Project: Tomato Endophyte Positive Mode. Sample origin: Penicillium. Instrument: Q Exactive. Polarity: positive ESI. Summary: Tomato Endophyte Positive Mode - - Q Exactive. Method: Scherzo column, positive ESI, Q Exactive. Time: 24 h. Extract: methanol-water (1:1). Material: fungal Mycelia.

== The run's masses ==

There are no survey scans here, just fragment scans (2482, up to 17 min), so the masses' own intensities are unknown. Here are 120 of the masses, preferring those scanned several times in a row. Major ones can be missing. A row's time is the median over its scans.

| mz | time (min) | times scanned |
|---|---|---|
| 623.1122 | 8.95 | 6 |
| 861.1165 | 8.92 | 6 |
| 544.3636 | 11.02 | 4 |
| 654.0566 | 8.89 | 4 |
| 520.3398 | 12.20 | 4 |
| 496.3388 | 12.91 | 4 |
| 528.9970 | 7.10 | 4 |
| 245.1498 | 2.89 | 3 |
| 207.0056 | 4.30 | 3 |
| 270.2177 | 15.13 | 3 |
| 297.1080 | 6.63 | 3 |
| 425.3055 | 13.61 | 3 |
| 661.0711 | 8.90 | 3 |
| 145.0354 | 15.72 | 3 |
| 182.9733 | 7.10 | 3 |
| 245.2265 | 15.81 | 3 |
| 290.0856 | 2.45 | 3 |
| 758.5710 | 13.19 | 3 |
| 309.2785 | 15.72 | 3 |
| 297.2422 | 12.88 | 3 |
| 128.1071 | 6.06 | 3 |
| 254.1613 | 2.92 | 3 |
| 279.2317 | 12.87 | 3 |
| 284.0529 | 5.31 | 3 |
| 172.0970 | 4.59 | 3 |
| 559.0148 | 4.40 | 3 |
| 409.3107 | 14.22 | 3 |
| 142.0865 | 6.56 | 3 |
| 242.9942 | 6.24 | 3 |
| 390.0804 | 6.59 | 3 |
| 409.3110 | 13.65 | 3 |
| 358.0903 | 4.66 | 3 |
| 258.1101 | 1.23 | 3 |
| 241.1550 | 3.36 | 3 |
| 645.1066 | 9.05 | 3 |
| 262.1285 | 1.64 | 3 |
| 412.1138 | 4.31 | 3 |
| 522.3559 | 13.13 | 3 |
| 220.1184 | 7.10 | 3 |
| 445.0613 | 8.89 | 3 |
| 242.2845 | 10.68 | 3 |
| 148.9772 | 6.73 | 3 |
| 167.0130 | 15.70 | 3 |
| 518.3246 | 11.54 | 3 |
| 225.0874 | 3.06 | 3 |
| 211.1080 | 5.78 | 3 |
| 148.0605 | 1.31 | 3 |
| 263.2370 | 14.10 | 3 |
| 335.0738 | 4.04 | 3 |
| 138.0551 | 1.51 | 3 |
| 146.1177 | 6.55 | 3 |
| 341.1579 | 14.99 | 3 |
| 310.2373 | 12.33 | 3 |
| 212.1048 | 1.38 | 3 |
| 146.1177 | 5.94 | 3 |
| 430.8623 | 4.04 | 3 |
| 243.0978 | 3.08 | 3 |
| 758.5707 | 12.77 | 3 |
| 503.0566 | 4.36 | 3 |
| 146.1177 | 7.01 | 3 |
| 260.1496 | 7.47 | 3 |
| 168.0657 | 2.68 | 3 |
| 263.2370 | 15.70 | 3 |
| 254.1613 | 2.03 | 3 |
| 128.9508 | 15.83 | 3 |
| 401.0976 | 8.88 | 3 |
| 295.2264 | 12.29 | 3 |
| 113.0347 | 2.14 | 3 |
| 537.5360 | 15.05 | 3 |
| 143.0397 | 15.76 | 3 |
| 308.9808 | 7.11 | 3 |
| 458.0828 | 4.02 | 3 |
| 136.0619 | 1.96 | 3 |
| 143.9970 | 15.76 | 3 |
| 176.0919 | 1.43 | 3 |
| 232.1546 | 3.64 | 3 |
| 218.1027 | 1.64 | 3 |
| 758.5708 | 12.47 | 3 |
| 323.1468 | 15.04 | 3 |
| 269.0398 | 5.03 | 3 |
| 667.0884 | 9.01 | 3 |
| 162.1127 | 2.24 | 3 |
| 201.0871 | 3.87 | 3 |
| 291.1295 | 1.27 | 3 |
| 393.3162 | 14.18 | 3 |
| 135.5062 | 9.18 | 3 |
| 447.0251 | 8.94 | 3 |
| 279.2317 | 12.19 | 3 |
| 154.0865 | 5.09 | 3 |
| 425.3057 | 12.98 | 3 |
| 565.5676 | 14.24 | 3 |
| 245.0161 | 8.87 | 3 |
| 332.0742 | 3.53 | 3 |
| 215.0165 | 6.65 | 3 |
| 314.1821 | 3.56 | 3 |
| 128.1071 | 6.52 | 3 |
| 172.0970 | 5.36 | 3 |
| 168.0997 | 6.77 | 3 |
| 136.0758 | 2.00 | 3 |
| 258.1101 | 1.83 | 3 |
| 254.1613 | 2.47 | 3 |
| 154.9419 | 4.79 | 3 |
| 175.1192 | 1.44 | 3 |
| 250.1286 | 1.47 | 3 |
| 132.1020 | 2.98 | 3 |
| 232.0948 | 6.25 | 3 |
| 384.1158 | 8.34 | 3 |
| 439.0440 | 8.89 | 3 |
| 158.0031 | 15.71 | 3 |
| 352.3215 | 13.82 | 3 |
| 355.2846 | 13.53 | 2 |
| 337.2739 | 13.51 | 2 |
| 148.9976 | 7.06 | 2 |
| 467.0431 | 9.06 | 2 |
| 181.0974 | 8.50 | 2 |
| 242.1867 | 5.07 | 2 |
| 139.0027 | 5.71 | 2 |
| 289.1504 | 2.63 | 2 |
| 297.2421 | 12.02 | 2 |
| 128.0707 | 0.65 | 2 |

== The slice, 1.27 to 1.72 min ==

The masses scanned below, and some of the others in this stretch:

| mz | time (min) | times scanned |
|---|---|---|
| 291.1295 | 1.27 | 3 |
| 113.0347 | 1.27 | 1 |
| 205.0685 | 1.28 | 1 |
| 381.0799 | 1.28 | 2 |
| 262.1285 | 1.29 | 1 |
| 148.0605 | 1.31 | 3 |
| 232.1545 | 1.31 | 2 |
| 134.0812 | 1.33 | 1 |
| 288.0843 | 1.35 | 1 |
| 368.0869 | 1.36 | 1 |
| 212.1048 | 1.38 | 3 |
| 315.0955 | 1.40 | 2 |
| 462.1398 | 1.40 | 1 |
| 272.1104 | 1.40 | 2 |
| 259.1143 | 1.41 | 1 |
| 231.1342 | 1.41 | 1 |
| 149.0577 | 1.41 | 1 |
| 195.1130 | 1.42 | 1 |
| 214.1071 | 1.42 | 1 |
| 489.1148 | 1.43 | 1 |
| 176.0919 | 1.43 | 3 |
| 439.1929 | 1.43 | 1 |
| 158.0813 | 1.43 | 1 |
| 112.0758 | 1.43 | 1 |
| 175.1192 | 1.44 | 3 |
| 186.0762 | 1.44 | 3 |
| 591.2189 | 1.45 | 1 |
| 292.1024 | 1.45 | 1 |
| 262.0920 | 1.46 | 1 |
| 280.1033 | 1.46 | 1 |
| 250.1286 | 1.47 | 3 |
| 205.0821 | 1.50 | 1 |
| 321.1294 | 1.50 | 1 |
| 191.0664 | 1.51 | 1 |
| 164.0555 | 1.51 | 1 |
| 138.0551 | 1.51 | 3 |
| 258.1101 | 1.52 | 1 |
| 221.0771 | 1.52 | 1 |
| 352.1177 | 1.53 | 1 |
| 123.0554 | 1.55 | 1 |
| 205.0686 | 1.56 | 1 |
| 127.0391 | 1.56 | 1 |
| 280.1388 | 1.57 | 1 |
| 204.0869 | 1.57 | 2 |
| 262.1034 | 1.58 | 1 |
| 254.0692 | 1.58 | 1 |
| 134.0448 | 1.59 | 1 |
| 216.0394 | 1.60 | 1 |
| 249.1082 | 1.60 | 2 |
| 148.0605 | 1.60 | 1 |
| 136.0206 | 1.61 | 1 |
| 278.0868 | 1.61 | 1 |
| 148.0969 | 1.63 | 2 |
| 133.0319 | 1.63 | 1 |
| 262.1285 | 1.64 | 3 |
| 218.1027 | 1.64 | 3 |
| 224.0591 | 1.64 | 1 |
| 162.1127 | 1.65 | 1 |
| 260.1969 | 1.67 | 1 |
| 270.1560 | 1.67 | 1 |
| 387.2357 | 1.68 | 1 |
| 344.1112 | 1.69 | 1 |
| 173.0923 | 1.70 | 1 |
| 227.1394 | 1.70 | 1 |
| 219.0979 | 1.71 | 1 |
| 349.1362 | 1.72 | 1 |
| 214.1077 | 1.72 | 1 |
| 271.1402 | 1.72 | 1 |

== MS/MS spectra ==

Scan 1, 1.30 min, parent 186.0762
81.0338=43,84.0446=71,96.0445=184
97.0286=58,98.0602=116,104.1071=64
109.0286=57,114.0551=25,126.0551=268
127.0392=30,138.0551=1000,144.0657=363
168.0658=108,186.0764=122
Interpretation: The ion is C8H12NO4+. Confidence 1.00.
Peak assignments: 81.0338 C5H5O+; 84.0446 C4H6NO+; 96.0445 C5H6NO+ (loss of C3H6O3); 97.0286 C5H5O2+ (loss of C3H7NO2); 98.0602 C5H8NO+ (loss of C3H4O3); 109.0286 C6H5O2+ (loss of C2H7NO2); 126.0551 C6H8NO2+ (loss of C2H4O2); 138.0551 C7H8NO2+ (loss of CH4O2); 144.0657 C6H10NO3+ (loss of C2H2O); 168.0658 C8H10NO3+ (loss of H2O); 186.0764 C8H12NO4+ precursor

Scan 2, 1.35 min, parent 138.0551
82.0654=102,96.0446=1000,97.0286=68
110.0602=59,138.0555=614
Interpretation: The ion is C7H8NO2+. May be an in-source fragment. Confidence 1.00.
Peak assignments: 82.0654 C5H8N+ (loss of C2O2); 96.0446 C5H6NO+ (loss of C2H2O); 97.0286 C5H5O2+ (loss of C2H3N); 110.0602 C6H8NO+ (loss of CO); 138.0555 C7H8NO2+ precursor

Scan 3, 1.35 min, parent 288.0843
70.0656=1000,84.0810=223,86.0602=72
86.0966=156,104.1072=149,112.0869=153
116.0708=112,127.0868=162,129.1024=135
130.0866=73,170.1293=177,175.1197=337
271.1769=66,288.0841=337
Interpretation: Tentative composition C10H19KNO6+. This ion alone may not settle the call. Confidence 0.73.
Peak assignments: 70.0656 C4H8N+; 84.0810 C5H10N+; 86.0602 C4H8NO+; 86.0966 C5H12N+; 104.1072 C5H14NO+; 116.0708 C5H10NO2+; 130.0866 C6H12NO2+; 288.0841 C10H19KNO6+ precursor

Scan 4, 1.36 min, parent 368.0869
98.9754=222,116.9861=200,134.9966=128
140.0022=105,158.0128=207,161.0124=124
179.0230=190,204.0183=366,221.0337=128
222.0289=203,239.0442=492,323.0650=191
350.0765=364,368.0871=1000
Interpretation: Losses from the precursor: H2O to 350.0765, CH3NO to 323.0650, C5H7NO3 to 239.0442, C6H10O4 to 222.0289. Ranked ion formulas (unconfirmed): C14H20NNaO7P+, score 0.55. If right, neutral C14H20NO7P, [M+Na]+. Under C14H20NNaO7P+: fragment formulas: 350.0765 C14H18NNaO6P+, 323.0650 C13H17NaO6P+, 239.0442 C9H13NaO4P+, 222.0289 C8H10NNaO3P+, 221.0337 C9H11NaO3P+.

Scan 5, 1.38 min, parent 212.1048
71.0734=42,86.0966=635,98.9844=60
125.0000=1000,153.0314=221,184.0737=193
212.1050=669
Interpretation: [M]+ of C7H19NO4P, probably 2-[ethoxy(hydroxy)phosphoryl]oxyethyl-trimethylazanium, CCOP(=O)(O)OCC[N+](C)(C)C. Confidence 0.78.
Structure candidates for C7H19NO4P [M]+, most likely first: 2-[ethoxy(hydroxy)phosphoryl]oxyethyl-trimethylazanium, CCOP(=O)(O)OCC[N+](C)(C)C: 78%; something else: 22%
Peak assignments: 86.0966 C5H12N+; 98.9844 H4O4P+; 125.0000 C2H6O4P+ (loss of C5H13N); 153.0314 C4H10O4P+ from *CCOP(=O)(O)OCC; 184.0737 C5H15NO4P+ phosphocholine head group; 212.1050 C7H19NO4P+ precursor

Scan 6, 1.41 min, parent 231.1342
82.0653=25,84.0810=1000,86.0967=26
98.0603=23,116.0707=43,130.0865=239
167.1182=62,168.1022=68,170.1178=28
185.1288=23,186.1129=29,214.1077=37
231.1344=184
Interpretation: Ion C10H19N2O4+, likely [M+H]+ of C10H18N2O4; structure open. Confidence 0.94. Class: Carboxylic acids and derivatives.
Peak assignments: 84.0810 C5H10N+; 116.0707 C5H10NO2+; 130.0865 C6H12NO2+; 167.1182 C9H15N2O+ (loss of CH2O2 + H2O); 168.1022 C9H14NO2+ (loss of CH5NO2); 231.1344 C10H19N2O4+ precursor

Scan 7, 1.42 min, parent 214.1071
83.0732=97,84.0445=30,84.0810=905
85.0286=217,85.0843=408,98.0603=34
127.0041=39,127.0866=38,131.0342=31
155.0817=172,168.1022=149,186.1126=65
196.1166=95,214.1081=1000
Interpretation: Appears at about the same time as scan 6, and the two masses fit one molecule, C10H18N2O4, as [M+H]+ there and [M+H-NH3]+ here. So this ion is probably C10H16NO4+.
Peak assignments: 84.0810 C5H10N+; 85.0286 C4H5O2+; 168.1022 C9H14NO2+ (loss of CH2O2); 186.1126 C9H16NO3+ (loss of CO); 214.1081 C10H16NO4+ precursor

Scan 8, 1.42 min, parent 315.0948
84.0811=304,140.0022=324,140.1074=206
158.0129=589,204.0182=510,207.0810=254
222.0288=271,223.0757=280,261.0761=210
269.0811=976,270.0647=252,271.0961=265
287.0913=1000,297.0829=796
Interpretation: Likely calcium adduct ion: CaC10H22NO6Na+. Confidence 0.64.

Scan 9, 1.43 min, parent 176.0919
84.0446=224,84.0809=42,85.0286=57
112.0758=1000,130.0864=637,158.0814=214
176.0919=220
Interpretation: Level 2: C7H13NO4 | [M+H]+ | CCNC(CCC(=O)O)C(=O)O.
Peak assignments: 84.0446 C4H6NO+ (loss of C3H8O3); 84.0809 C5H10N+ (loss of C2H4O4); 85.0286 C4H5O2+ (loss of C3H9NO2); 112.0758 C6H10NO+ (loss of CH2O2 + H2O); 130.0864 C6H12NO2+ (loss of CH2O2); 158.0814 C7H12NO3+ (loss of H2O); 176.0919 C7H14NO4+ precursor

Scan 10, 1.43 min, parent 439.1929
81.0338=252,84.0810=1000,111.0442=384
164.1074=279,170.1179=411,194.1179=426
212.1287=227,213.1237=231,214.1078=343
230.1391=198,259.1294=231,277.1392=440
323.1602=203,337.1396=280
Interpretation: Ion C17H31N2O11+, likely [M+H]+ of C17H30N2O11; structure open. Confidence 0.95.
Structure candidates for C17H30N2O11 [M+H]+, most likely first: O=C(O)CCC(NCCCCC(NCC(=O)C(O)C(O)C(O)CO)C(=O)O)C(=O)O (in silico): 5%; O=C(O)CCC(NC(CCCCNCC(=O)C(O)C(O)C(O)CO)C(=O)O)C(=O)O (in silico): 5%; something else: 90%
Peak assignments: 81.0338 C5H5O+; 84.0810 C5H10N+; 111.0442 C6H7O2+; 164.1074 C10H14NO+; 170.1179 C9H16NO2+; 194.1179 C11H16NO2+; 212.1287 C11H18NO3+; 213.1237 C10H17N2O3+; 214.1078 C10H16NO4+; 230.1391 C11H20NO4+; 259.1294 C11H19N2O5+; 277.1392 C11H21N2O6+; 323.1602 C16H23N2O5+; 337.1396 C16H21N2O6+

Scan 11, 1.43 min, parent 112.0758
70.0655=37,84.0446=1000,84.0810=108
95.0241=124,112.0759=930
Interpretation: The ion is C6H10NO+. Confidence 1.00.
Peak assignments: 84.0446 C4H6NO+ (loss of C2H4); 84.0810 C5H10N+ (loss of CO); 112.0759 C6H10NO+ precursor

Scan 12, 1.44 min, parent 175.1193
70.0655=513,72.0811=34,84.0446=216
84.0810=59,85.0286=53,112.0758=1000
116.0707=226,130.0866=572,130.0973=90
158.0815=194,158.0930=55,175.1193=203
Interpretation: The ion is C6H15N4O2+.

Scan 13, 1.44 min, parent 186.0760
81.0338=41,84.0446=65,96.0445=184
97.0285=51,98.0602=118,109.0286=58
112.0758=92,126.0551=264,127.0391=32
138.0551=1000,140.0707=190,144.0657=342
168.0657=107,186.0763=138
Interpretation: The ion is C8H12NO4+. Confidence 1.00. Class: Organooxygen compounds.
Peak assignments: 81.0338 C5H5O+; 84.0446 C4H6NO+; 96.0445 C5H6NO+ (loss of C3H6O3); 97.0285 C5H5O2+ (loss of C3H7NO2); 98.0602 C5H8NO+ (loss of C3H4O3); 109.0286 C6H5O2+ (loss of C2H7NO2); 112.0758 C6H10NO+ (loss of C2H2O3); 126.0551 C6H8NO2+ (loss of C2H4O2); 138.0551 C7H8NO2+ (loss of CH4O2); 140.0707 C7H10NO2+ (loss of CH2O2); 144.0657 C6H10NO3+ (loss of C2H2O); 168.0657 C8H10NO3+ (loss of H2O); 186.0763 C8H12NO4+ precursor

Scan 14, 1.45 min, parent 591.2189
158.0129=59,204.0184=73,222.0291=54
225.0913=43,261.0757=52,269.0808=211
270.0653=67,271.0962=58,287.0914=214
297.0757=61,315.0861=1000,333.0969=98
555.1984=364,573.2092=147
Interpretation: Losses from the precursor: H2O to 573.2092, 2 H2O to 555.1984. Ranked ion formulas (unconfirmed): C31H36NaO10+, score 0.56. If right, neutral C31H36O10, [M+Na]+. Under C31H36NaO10+: assigned product ions: 573.2092 C31H34NaO9+, 333.0969 C17H17O7+, 315.0861 C17H15O6+, 297.0757 C17H13O5+, 287.0914 C16H15O5+, 271.0962 C16H15O4+, 269.0808 C16H13O4+, 261.0757 C14H13O5+, 225.0913 C15H13O2+.

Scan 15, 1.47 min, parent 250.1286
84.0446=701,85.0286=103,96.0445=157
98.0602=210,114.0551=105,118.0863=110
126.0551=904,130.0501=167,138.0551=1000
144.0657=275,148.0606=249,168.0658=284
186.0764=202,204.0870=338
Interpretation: [M+H]+ of C10H19NO6; a weak lead is CCOC1OC(CO)C(O)C(O)C1NC(C)=O or something close to it. Confidence 0.52.
Structure candidates for C10H19NO6 [M+H]+, most likely first: CCOC1OC(CO)C(O)C(O)C1NC(C)=O: 39%; something else: 61%
Peak assignments: 84.0446 C4H6NO+; 85.0286 C4H5O2+; 96.0445 C5H6NO+; 98.0602 C5H8NO+; 114.0551 C5H8NO2+; 118.0863 C5H12NO2+; 126.0551 C6H8NO2+; 130.0501 C5H8NO3+; 138.0551 C7H8NO2+; 144.0657 C6H10NO3+; 148.0606 C5H10NO4+; 168.0658 C8H10NO3+; 186.0764 C8H12NO4+; 204.0870 C8H14NO5+ (loss of C2H6O)

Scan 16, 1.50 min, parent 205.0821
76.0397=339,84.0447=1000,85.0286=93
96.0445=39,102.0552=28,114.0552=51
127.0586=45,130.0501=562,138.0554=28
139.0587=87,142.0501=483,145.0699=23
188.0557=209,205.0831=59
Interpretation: [M+H]+ of Glutamylglycine (C7H12N2O5); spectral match. NC(CCC(=O)NCC(=O)O)C(=O)O.
Peak assignments: 76.0397 C2H6NO2+; 84.0447 C4H6NO+; 96.0445 C5H6NO+; 102.0552 C4H8NO2+ from *CCC(N)C(=O)O; 114.0552 C5H8NO2+ (loss of C2H5NO3); 130.0501 C5H8NO3+ (loss of C2H5NO2); 142.0501 C6H8NO3+ (loss of CH5NO2); 188.0557 C7H10NO5+ (loss of NH3); 205.0831 C7H13N2O5+ precursor

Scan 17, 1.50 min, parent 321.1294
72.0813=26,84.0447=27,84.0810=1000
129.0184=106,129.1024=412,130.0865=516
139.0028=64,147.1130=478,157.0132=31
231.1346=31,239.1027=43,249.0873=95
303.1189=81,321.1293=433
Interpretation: Ion C12H21N2O8+, likely [M+H]+ of C12H20N2O8; structure open. Confidence 0.97. Class: Carboxylic acids and derivatives.
Structure candidates for C12H20N2O8 [M+H]+, most likely first: NCCCCC(NC(=O)C(O)(CC(=O)O)CC(=O)O)C(=O)O (in silico): 7%; NCCCCC(NC(=O)CC(O)(CC(=O)O)C(=O)O)C(=O)O (in silico): 5%; NC(CCCCNC(=O)C(O)(CC(=O)O)CC(=O)O)C(=O)O: 5%; something else: 83%
Peak assignments: 84.0810 C5H10N+; 129.0184 C5H5O4+; 129.1024 C6H13N2O+; 130.0865 C6H12NO2+; 147.1130 C6H15N2O2+; 239.1027 C11H15N2O4+; 249.0873 C12H13N2O4+; 303.1189 C12H19N2O7+ (loss of H2O); 321.1293 C12H21N2O8+ precursor

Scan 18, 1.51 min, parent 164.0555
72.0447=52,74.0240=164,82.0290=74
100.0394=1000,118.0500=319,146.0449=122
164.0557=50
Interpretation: The ion is C5H10NO5+. Confidence 1.00.
Peak assignments: 72.0447 C3H6NO+ (loss of C2H4O4); 74.0240 C2H4NO2+ (loss of C3H6O3); 82.0290 C4H4NO+; 100.0394 C4H6NO2+ (loss of CH2O2 + H2O); 118.0500 C4H8NO3+ (loss of CH2O2); 146.0449 C5H8NO4+ (loss of H2O); 164.0557 C5H10NO5+ precursor

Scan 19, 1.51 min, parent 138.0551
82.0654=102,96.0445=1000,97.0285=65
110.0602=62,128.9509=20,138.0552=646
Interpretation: The ion is C7H8NO2+. May be an in-source fragment. Confidence 0.99.
Peak assignments: 82.0654 C5H8N+ (loss of C2O2); 96.0445 C5H6NO+ (loss of C2H2O); 97.0285 C5H5O2+ (loss of C2H3N); 110.0602 C6H8NO+ (loss of CO); 138.0552 C7H8NO2+ precursor

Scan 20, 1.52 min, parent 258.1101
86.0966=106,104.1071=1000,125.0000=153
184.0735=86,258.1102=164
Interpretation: Ranked ion formulas (unconfirmed): C8H21NO6P+, score 0.69; C10H21KNO4+, score 0.10; C13H17NNaO3+, score 0.09. Under C8H21NO6P+: assigned ions: 184.0735 C5H15NO4P+, 125.0000 C2H6O4P+, 104.1071 C5H14NO+, 86.0966 C5H12N+. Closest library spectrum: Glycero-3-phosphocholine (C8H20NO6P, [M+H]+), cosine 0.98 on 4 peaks; too weak to name it.

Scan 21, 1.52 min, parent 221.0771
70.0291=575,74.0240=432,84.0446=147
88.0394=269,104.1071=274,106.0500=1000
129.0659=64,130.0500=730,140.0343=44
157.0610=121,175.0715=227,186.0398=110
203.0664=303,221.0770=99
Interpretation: Ion C7H13N2O6+, likely [M+H]+ of C7H12N2O6; structure open. Confidence 0.99.
Structure candidates for C7H12N2O6 [M+H]+, most likely first: beta-Aspartylserine, NC(CC(=O)NC(CO)C(=O)O)C(=O)O: 37%; Asp-Ser, NC(CC(=O)O)C(=O)NC(CO)C(=O)O: 4%; something else: 59%
Peak assignments: 70.0291 C3H4NO+; 74.0240 C2H4NO2+; 84.0446 C4H6NO+; 88.0394 C3H6NO2+; 106.0500 C3H8NO3+; 129.0659 C5H9N2O2+ (loss of C2H4O4); 130.0500 C5H8NO3+ (loss of C2H5NO3); 140.0343 C6H6NO3+; 157.0610 C6H9N2O3+ (loss of CH2O2 + H2O); 175.0715 C6H11N2O4+ (loss of CH2O2); 186.0398 C7H8NO5+ (loss of H2O + NH3); 203.0664 C7H11N2O5+ (loss of H2O); 221.0770 C7H13N2O6+ precursor

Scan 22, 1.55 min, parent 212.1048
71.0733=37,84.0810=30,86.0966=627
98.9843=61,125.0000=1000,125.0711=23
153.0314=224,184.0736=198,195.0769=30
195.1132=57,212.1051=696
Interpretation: [M]+ of C7H19NO4P, probably 2-[ethoxy(hydroxy)phosphoryl]oxyethyl-trimethylazanium, CCOP(=O)(O)OCC[N+](C)(C)C. Confidence 0.77.
Structure candidates for C7H19NO4P [M]+, most likely first: 2-[ethoxy(hydroxy)phosphoryl]oxyethyl-trimethylazanium, CCOP(=O)(O)OCC[N+](C)(C)C: 77%; something else: 23%
Peak assignments: 86.0966 C5H12N+; 98.9843 H4O4P+; 125.0000 C2H6O4P+ (loss of C5H13N); 153.0314 C4H10O4P+ from *CCOP(=O)(O)OCC; 184.0736 C5H15NO4P+ phosphocholine head group; 212.1051 C7H19NO4P+ precursor

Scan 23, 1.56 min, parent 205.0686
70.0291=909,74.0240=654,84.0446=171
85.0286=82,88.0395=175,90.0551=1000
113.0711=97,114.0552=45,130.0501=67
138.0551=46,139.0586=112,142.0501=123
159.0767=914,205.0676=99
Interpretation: Tentative composition C6H14NaO6+. The call may need more than this one scan. Some main peaks are unassigned, so the spectrum may be mixed.

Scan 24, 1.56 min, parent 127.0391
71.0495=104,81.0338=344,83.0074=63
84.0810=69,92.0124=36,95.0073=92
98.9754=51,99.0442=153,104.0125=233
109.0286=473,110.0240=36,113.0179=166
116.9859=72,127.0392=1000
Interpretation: Losses from the precursor: H2O to 109.0286, CO to 99.0442, CH2O2 to 81.0338. Low-mass fragments fit 109.0286 C6H5O2+, 99.0442 C5H7O2+, 81.0338 C5H5O+, 71.0495 C4H7O+.

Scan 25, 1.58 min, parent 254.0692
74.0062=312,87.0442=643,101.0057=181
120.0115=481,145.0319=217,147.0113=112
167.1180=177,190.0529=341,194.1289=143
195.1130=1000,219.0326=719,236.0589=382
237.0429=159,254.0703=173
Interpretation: Tentative composition C8H16NO6S+. Confidence 0.57.
Structure candidates for C8H15NO6S [M+H]+, most likely first: NC(CSCC1OC(O)C(O)C1O)C(=O)O: 30%; something else: 70%
Peak assignments: 74.0062 C2H4NS+; 87.0442 C4H7O2+; 101.0057 C4H5OS+; 120.0115 C3H6NO2S+; 145.0319 C6H9O2S+; 147.0113 C5H7O3S+; 190.0529 C7H12NO3S+ (loss of CH2O2 + H2O); 219.0326 C8H11O5S+ (loss of H2O + NH3); 236.0589 C8H14NO5S+ (loss of H2O); 237.0429 C8H13O6S+ (loss of NH3); 254.0703 C8H16NO6S+ precursor

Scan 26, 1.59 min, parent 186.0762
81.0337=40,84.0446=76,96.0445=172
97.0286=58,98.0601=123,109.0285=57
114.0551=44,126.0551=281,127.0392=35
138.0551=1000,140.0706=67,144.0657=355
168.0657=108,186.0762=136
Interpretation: The ion is C8H12NO4+. Confidence 1.00.
Peak assignments: 81.0337 C5H5O+; 84.0446 C4H6NO+; 96.0445 C5H6NO+ (loss of C3H6O3); 97.0286 C5H5O2+ (loss of C3H7NO2); 98.0601 C5H8NO+ (loss of C3H4O3); 109.0285 C6H5O2+ (loss of C2H7NO2); 114.0551 C5H8NO2+ (loss of C3H4O2); 126.0551 C6H8NO2+ (loss of C2H4O2); 138.0551 C7H8NO2+ (loss of CH4O2); 140.0706 C7H10NO2+ (loss of CH2O2); 144.0657 C6H10NO3+ (loss of C2H2O); 168.0657 C8H10NO3+ (loss of H2O); 186.0762 C8H12NO4+ precursor

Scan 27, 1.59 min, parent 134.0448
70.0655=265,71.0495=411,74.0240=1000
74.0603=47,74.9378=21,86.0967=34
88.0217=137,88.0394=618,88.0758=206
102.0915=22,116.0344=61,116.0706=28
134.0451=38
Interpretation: The ion is C4H8NO4+. Confidence 1.00.
Peak assignments: 74.0240 C2H4NO2+ (loss of C2H4O2); 88.0394 C3H6NO2+ (loss of CH2O2); 116.0344 C4H6NO3+ (loss of H2O); 134.0451 C4H8NO4+ precursor

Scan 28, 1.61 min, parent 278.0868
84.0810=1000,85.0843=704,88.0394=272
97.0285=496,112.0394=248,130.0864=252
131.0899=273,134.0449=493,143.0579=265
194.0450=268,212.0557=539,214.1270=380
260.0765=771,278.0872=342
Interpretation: The ion is C10H16NO8+. Confidence 0.98. Class: Carboxylic acids and derivatives.
Structure candidates for C10H17NO9 [M+H-H2O]+, most likely first: O=C(O)CC(NCC(=O)C(O)C(O)C(O)CO)C(=O)O: 45%; O=C(O)CC(NCC1(O)OC(CO)C(O)C1O)C(=O)O: 10%; O=CC(NC(CC(=O)O)C(=O)O)C(O)C(O)C(O)CO: 8%; something else: 37%
Peak assignments: 84.0810 C5H10N+; 88.0394 C3H6NO2+; 97.0285 C5H5O2+; 112.0394 C5H6NO2+; 130.0864 C6H12NO2+; 134.0449 C4H8NO4+; 194.0450 C9H8NO4+; 212.0557 C9H10NO5+; 260.0765 C10H14NO7+ (loss of H2O); 278.0872 C10H16NO8+ precursor

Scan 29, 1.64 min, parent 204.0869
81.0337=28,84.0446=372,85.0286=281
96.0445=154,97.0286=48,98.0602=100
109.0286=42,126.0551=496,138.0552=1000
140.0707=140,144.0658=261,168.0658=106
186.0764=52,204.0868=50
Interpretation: The ion is C8H14NO5+. Confidence 1.00.
Peak assignments: 84.0446 C4H6NO+; 85.0286 C4H5O2+; 96.0445 C5H6NO+; 97.0286 C5H5O2+; 98.0602 C5H8NO+; 109.0286 C6H5O2+; 126.0551 C6H8NO2+ (loss of C2H6O3); 138.0552 C7H8NO2+; 140.0707 C7H10NO2+ (loss of CH2O2 + H2O); 144.0658 C6H10NO3+ (loss of C2H4O2); 168.0658 C8H10NO3+ (loss of 2 H2O); 186.0764 C8H12NO4+ (loss of H2O); 204.0868 C8H14NO5+ precursor

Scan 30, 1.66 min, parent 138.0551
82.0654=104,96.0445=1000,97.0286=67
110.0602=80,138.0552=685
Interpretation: The ion is C7H8NO2+. May be an in-source fragment. Confidence 0.99.
Peak assignments: 82.0654 C5H8N+ (loss of C2O2); 96.0445 C5H6NO+ (loss of C2H2O); 97.0286 C5H5O2+ (loss of C2H3N); 110.0602 C6H8NO+ (loss of CO); 138.0552 C7H8NO2+ precursor

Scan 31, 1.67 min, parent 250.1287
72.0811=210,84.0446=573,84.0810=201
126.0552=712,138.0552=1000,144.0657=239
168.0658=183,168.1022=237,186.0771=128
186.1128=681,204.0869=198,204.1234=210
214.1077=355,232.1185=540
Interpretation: Ion C10H20NO6+, likely [M+H]+ of C10H19NO6; structure open. Confidence 0.98. Class: Organooxygen compounds.
Peak assignments: 72.0811 C4H10N+; 84.0446 C4H6NO+; 84.0810 C5H10N+; 126.0552 C6H8NO2+; 138.0552 C7H8NO2+; 144.0657 C6H10NO3+; 168.0658 C8H10NO3+; 168.1022 C9H14NO2+; 186.0771 C8H12NO4+; 186.1128 C9H16NO3+ (loss of CH2O2 + H2O); 204.0869 C8H14NO5+ (loss of C2H6O); 204.1234 C9H18NO4+ (loss of CH2O2); 214.1077 C10H16NO4+ (loss of 2 H2O); 232.1185 C10H18NO5+ (loss of H2O)

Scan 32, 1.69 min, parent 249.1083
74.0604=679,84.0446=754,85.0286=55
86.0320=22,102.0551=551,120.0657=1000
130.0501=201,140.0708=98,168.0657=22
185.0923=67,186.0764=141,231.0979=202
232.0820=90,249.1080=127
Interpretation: [M+H]+ of C9H16N2O6, probably gamma-glutamylthreonine, CC(O)C(NC(=O)CCC(N)C(=O)O)C(=O)O. Confidence 0.77. Class: Carboxylic acids and derivatives.
Structure candidates for C9H16N2O6 [M+H]+, most likely first: gamma-glutamylthreonine, CC(O)C(NC(=O)CCC(N)C(=O)O)C(=O)O: 77%; something else: 23%
Peak assignments: 74.0604 C3H8NO+; 84.0446 C4H6NO+; 85.0286 C4H5O2+; 102.0551 C4H8NO2+ from *CCC(N)C(=O)O; 120.0657 C4H10NO3+ from *NC(C(=O)O)C(C)O; 130.0501 C5H8NO3+ from *C(=O)CCC(N)C(=O)O; 140.0708 C7H10NO2+; 185.0923 C8H13N2O3+ (loss of CH2O2 + H2O); 186.0764 C8H12NO4+ (loss of CH5NO2); 231.0979 C9H15N2O5+ (loss of H2O); 232.0820 C9H14NO6+ (loss of NH3); 249.1080 C9H17N2O6+ precursor

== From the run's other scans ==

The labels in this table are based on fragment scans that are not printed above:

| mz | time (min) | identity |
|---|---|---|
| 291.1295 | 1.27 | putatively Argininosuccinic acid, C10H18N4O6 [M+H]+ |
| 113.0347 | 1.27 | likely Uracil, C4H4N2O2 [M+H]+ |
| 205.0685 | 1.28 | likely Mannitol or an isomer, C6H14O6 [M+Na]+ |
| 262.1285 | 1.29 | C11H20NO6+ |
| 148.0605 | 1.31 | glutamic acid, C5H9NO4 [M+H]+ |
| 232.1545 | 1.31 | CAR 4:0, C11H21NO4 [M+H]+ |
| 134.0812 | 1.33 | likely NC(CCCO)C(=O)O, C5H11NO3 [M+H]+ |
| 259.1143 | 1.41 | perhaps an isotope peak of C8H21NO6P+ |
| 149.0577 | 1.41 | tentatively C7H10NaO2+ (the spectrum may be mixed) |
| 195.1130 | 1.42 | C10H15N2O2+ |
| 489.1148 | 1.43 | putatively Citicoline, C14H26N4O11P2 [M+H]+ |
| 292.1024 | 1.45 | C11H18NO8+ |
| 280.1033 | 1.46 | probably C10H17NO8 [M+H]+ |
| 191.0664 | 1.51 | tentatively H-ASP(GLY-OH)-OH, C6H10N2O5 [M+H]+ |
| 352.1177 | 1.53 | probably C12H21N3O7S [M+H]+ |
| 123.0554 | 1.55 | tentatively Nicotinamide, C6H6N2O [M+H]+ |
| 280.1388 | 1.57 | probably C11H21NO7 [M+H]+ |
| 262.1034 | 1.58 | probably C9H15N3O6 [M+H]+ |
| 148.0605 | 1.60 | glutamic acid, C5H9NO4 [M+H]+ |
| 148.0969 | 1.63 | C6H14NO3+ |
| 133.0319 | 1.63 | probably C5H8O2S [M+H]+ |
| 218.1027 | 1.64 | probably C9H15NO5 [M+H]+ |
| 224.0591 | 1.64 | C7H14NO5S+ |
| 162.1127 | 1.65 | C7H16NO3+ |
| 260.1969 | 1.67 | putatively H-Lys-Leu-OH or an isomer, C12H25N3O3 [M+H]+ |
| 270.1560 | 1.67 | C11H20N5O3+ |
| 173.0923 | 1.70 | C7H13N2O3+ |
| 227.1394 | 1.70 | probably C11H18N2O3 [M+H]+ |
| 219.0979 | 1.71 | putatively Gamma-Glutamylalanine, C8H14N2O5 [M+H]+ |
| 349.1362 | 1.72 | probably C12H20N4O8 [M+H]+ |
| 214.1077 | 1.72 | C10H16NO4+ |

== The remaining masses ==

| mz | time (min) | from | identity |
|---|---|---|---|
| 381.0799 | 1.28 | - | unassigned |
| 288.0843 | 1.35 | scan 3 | tentatively C10H19KNO6+ |
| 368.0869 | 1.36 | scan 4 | unassigned |
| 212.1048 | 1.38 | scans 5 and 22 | likely 2-[ethoxy(hydroxy)phosphoryl]oxyethyl-trimethylazanium, C7H19NO4P [M]+ |
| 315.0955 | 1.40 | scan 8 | probably a calcium adduct ion |
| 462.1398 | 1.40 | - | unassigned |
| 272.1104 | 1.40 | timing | probably [M+Na]+ of the molecule that gives 250.1286 (tentatively CCOC1OC(CO)C(O)C(O)C1NC(C)=O or an isomer) |
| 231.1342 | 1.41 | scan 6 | probably C10H18N2O4 [M+H]+ |
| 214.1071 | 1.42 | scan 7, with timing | probably [M+H-2H2O]+ of the molecule that gives 250.1286 (tentatively CCOC1OC(CO)C(O)C(O)C1NC(C)=O or an isomer) |
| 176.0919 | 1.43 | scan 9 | putatively CCNC(CCC(=O)O)C(=O)O, C7H13NO4 [M+H]+ |
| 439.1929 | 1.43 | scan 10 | probably C17H30N2O11 [M+H]+ |
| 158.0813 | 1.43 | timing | probably [M+H-H2O]+ of the molecule that gives 176.0919 (putatively CCNC(CCC(=O)O)C(=O)O) |
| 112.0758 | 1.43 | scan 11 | C6H10NO+ |
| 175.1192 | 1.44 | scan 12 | probably C6H15N4O2+ |
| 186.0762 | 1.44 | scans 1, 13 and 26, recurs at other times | C8H12NO4+ (perhaps background, or a peak's tail) |
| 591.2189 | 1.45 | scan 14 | unassigned |
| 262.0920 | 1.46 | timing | probably [M+H-H2O]+ of the molecule that gives 280.1033 (C10H17NO8) |
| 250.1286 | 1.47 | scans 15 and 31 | tentatively CCOC1OC(CO)C(O)C(O)C1NC(C)=O or an isomer, C10H19NO6 [M+H]+ |
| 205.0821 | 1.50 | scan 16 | putatively Glutamylglycine, C7H12N2O5 [M+H]+ |
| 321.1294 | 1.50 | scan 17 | probably C12H20N2O8 [M+H]+ |
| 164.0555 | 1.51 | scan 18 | C5H10NO5+ |
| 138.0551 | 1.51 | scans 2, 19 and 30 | C7H8NO2+ |
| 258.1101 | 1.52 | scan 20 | unassigned |
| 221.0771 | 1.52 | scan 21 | probably C7H12N2O6 [M+H]+ |
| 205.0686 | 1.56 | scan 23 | tentatively C6H14NaO6+ (the spectrum may be mixed) |
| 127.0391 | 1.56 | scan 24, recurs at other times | unassigned (perhaps background, or a peak's tail) |
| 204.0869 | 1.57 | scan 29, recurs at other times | C8H14NO5+ (perhaps background, or a peak's tail) |
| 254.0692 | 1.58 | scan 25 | tentatively C8H16NO6S+ |
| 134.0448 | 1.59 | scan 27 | C4H8NO4+ |
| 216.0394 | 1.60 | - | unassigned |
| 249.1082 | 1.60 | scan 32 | likely gamma-glutamylthreonine, C9H16N2O6 [M+H]+ |
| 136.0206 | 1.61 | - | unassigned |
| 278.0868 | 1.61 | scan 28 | C10H16NO8+ |
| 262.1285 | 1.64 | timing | probably [M+H-H2O]+ of the molecule that gives 280.1388 (C11H21NO7) |
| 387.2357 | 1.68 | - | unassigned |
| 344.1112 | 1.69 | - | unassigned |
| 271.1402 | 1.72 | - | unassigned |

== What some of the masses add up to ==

- At 1.43 min, 2 masses probably come from one molecule, putatively CCNC(CCC(=O)O)C(=O)O (C7H13NO4): 176.0919 [M+H]+ and 158.0813 [M+H-H2O]+.
- At 1.46 min, 2 masses probably come from one molecule, C10H17NO8: 280.1033 [M+H]+ and 262.0920 [M+H-H2O]+.
- At 1.47 min, 3 masses probably come from one molecule, tentatively CCOC1OC(CO)C(O)C(O)C1NC(C)=O or an isomer (C10H19NO6): 250.1286 [M+H]+, 272.1104 [M+Na]+ and 214.1071 [M+H-2H2O]+.
- At 1.57 min, 2 masses probably come from one molecule, C11H21NO7: 280.1388 [M+H]+ and 262.1285 [M+H-H2O]+.